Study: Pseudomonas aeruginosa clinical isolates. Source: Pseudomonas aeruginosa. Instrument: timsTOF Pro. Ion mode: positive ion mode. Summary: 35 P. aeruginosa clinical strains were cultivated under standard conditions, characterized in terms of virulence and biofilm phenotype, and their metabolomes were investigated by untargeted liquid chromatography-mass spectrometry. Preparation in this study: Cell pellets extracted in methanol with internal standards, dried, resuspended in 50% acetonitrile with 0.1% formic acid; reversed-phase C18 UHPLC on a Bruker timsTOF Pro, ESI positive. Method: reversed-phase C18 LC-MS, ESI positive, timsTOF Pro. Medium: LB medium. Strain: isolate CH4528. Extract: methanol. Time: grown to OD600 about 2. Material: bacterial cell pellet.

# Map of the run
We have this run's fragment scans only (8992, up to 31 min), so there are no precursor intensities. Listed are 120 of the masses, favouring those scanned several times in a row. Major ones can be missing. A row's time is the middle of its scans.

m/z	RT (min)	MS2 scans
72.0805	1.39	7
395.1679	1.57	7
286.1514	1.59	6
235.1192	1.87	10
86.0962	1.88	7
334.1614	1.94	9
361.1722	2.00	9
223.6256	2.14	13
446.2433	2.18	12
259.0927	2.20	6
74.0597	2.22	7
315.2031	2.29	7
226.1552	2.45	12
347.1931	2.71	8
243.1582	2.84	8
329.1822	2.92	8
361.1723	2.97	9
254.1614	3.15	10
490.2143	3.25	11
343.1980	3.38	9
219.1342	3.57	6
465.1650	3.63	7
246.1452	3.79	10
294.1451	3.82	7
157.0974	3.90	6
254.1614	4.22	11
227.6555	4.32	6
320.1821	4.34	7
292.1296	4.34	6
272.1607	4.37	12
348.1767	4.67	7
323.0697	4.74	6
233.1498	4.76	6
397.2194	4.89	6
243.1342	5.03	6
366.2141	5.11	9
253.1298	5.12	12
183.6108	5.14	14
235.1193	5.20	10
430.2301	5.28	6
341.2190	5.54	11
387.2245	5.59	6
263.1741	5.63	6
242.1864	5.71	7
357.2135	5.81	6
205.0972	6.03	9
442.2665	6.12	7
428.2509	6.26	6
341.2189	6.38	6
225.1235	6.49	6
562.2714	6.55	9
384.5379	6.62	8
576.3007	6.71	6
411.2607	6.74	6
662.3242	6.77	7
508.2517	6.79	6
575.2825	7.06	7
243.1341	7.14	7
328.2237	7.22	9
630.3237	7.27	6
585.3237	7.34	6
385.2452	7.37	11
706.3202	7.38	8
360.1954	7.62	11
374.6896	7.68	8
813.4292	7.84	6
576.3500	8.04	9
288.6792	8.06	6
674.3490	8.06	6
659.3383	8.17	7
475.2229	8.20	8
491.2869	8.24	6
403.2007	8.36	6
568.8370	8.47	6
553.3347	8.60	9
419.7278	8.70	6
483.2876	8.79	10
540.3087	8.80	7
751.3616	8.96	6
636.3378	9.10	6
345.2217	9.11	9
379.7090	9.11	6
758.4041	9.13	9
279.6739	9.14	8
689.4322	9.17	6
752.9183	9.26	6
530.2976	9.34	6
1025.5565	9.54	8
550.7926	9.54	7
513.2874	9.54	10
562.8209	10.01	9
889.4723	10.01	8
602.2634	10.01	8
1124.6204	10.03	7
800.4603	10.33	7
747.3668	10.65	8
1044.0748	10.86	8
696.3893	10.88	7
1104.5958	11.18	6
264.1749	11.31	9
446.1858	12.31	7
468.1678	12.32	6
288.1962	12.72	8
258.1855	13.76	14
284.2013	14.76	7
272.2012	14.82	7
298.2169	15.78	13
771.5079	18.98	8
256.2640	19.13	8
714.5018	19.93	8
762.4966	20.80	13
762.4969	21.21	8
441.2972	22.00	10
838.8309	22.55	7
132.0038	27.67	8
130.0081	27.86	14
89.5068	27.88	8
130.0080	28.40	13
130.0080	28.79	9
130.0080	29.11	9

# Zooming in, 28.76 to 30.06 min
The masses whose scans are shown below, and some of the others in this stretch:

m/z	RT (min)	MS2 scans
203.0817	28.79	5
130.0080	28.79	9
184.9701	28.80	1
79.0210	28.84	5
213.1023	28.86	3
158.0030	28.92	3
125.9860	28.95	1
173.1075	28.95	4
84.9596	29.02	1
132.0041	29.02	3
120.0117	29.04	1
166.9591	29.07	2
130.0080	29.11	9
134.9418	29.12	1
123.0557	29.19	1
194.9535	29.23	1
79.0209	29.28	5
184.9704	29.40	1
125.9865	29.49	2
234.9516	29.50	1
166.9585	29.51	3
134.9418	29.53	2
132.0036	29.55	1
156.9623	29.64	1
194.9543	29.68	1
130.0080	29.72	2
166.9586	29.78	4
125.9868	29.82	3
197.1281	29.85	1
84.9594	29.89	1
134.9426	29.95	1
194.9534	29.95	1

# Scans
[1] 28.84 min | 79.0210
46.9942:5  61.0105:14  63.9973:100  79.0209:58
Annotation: [M+H]+ of C2H6OS, probably Dimethyl sulfoxide, C[S+](C)[O-].
Ranked candidates for C2H6OS [M+H]+: Dimethyl sulfoxide, C[S+](C)[O-], p=78%; other, p=22%
Peaks: 79.0209: C2H7OS+ precursor; 61.0105: C2H5S+ loss of H2O; 46.9942: CH3S+ loss of CH4O

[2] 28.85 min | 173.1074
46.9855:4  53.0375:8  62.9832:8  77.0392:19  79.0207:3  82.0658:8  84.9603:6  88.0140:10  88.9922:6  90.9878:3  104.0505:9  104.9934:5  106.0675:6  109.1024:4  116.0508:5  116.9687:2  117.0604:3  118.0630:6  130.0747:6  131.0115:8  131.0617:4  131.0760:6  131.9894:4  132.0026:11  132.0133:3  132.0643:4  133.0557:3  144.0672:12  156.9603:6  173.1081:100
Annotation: Tentative composition C11H13N2+.

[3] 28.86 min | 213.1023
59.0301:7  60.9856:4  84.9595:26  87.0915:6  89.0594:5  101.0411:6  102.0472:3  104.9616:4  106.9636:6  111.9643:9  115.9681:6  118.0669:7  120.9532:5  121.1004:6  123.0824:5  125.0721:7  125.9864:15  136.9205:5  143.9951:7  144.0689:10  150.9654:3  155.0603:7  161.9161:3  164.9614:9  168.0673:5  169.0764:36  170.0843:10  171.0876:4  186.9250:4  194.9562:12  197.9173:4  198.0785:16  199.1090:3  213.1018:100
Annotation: Ion C13H13N2O+, likely [M+H]+ of C13H12N2O; structure open.

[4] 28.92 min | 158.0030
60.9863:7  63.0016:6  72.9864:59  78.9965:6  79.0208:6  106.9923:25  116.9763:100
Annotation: Likely inorganic or metal-containing ion.

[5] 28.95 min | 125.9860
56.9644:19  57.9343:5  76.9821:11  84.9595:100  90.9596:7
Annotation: Likely inorganic or metal-containing ion.

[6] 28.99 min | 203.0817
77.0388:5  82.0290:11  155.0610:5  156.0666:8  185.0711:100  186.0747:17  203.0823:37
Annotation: Likely Vasicinone, O=c1c2ccccc2nc2n1CCC2O or a close isomer (C11H10N2O2, [M+H]+). Class: Diazanaphthalenes.
Ranked candidates for C11H10N2O2 [M+H]+: Vasicinone, O=c1c2ccccc2nc2n1CCC2O, p=40%; other, p=60%
Peaks: 203.0823: C11H11N2O2+ precursor; 185.0711: C11H9N2O+ loss of H2O; 155.0610: C10H7N2+ loss of CH4O2; 82.0290: C4H4NO+ loss of C7H7NO; 77.0388: C6H5+ loss of C5H6N2O2

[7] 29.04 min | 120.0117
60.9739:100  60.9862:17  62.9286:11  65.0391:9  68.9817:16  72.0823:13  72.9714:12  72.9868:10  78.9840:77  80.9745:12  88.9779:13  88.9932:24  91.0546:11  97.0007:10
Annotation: The ion is C3H6NO2S+.
Peaks: 78.9840: CH3O2S+ loss of C2H3N; 60.9739: CHOS+ loss of C2H5NO

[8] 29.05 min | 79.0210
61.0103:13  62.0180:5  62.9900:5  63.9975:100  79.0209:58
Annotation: [M+H]+ of C2H6OS, probably Dimethyl sulfoxide, C[S+](C)[O-].
Ranked candidates for C2H6OS [M+H]+: Dimethyl sulfoxide, C[S+](C)[O-], p=78%; other, p=22%
Peaks: 79.0209: C2H7OS+ precursor; 62.9900: CH3OS+ loss of CH4; 61.0103: C2H5S+ loss of H2O

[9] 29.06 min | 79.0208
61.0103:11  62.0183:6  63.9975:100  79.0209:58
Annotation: [M+H]+ of C2H6OS, probably Dimethyl sulfoxide, C[S+](C)[O-].
Ranked candidates for C2H6OS [M+H]+: Dimethyl sulfoxide, C[S+](C)[O-], p=78%; other, p=22%
Peaks: 79.0209: C2H7OS+ precursor; 61.0103: C2H5S+ loss of H2O

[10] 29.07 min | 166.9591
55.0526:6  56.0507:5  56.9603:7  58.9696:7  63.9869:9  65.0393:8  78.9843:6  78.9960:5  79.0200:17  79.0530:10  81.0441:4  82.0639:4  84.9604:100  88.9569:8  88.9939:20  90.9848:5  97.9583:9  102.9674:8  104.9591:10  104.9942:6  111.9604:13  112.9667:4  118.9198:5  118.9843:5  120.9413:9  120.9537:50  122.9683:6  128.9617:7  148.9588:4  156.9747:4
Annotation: Likely inorganic or metal-containing ion.

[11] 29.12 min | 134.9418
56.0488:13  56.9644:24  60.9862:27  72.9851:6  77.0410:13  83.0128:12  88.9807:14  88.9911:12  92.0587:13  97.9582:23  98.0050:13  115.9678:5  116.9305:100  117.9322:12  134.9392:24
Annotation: Likely inorganic or metal-containing ion.

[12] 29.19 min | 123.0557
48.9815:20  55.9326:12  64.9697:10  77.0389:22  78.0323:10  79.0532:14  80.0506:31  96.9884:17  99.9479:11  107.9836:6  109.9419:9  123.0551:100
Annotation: The ion is C6H7N2O+. A better scan would help confirm this.

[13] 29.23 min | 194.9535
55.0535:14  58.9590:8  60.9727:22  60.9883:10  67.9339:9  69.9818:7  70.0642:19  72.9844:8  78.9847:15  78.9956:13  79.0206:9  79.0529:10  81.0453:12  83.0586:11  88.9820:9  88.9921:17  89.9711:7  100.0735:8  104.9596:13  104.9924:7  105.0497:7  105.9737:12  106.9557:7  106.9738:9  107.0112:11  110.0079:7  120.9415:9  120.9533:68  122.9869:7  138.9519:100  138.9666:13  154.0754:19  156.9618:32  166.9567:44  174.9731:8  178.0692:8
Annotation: Likely inorganic or metal-containing ion.

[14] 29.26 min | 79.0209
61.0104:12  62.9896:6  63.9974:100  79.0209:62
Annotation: [M+H]+ of C2H6OS, probably Dimethyl sulfoxide, C[S+](C)[O-].
Ranked candidates for C2H6OS [M+H]+: Dimethyl sulfoxide, C[S+](C)[O-], p=78%; other, p=22%
Peaks: 79.0209: C2H7OS+ precursor; 62.9896: CH3OS+ loss of CH4; 61.0104: C2H5S+ loss of H2O

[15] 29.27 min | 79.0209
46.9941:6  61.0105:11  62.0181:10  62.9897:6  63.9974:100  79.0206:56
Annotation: [M+H]+ of C2H6OS, probably Dimethyl sulfoxide, C[S+](C)[O-].
Ranked candidates for C2H6OS [M+H]+: Dimethyl sulfoxide, C[S+](C)[O-], p=78%; other, p=22%
Peaks: 79.0206: C2H7OS+ precursor; 62.9897: CH3OS+ loss of CH4; 61.0105: C2H5S+ loss of H2O; 46.9941: CH3S+ loss of CH4O

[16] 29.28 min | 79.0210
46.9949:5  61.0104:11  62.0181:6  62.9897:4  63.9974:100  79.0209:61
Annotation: [M+H]+ of C2H6OS, probably Dimethyl sulfoxide, C[S+](C)[O-].
Ranked candidates for C2H6OS [M+H]+: Dimethyl sulfoxide, C[S+](C)[O-], p=78%; other, p=22%
Peaks: 79.0209: C2H7OS+ precursor; 62.9897: CH3OS+ loss of CH4; 61.0104: C2H5S+ loss of H2O; 46.9949: CH3S+ loss of CH4O

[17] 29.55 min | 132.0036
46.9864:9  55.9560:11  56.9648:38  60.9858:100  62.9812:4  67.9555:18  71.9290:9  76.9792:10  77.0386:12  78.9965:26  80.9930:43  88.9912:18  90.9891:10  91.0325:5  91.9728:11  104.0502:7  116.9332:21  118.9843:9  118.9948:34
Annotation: Unassigned.

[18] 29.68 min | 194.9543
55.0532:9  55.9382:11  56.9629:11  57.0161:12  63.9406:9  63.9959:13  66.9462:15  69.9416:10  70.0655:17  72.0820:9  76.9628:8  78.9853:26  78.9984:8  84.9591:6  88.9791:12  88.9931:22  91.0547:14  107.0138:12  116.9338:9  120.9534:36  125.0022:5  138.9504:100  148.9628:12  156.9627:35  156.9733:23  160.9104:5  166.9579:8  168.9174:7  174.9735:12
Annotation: Likely inorganic or metal-containing ion.

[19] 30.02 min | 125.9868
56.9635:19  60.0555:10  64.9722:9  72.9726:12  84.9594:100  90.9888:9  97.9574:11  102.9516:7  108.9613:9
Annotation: Likely inorganic or metal-containing ion.

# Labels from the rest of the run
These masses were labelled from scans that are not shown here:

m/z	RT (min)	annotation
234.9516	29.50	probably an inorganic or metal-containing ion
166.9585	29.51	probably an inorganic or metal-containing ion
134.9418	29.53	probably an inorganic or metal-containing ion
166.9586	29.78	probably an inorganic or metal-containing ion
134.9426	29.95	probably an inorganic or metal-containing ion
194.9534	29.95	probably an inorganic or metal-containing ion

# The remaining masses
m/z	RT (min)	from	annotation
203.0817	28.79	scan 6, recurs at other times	likely Vasicinone or an isomer, C11H10N2O2 [M+H]+ (perhaps background, or a peak's tail)
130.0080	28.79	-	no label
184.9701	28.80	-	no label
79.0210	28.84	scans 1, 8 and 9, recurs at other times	likely Dimethyl sulfoxide, C2H6OS [M+H]+, usually a lab contaminant (perhaps background, or a peak's tail)
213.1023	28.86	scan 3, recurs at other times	probably C13H12N2O [M+H]+ (perhaps background, or a peak's tail)
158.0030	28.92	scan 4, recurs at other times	probably an inorganic or metal-containing ion (perhaps background, or a peak's tail)
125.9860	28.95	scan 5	probably an inorganic or metal-containing ion
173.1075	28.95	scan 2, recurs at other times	tentatively C11H13N2+ (perhaps background, or a peak's tail)
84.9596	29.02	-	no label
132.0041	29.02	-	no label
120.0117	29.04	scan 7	C3H6NO2S+
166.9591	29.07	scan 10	probably an inorganic or metal-containing ion
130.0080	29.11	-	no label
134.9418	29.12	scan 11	probably an inorganic or metal-containing ion
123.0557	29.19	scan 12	probably C6H7N2O+
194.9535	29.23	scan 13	probably an inorganic or metal-containing ion
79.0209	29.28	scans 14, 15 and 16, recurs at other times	likely Dimethyl sulfoxide, C2H6OS [M+H]+, usually a lab contaminant (perhaps background, or a peak's tail)
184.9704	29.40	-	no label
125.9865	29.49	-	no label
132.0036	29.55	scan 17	no label
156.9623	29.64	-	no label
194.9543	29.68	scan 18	probably an inorganic or metal-containing ion
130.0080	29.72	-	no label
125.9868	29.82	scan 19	probably an inorganic or metal-containing ion
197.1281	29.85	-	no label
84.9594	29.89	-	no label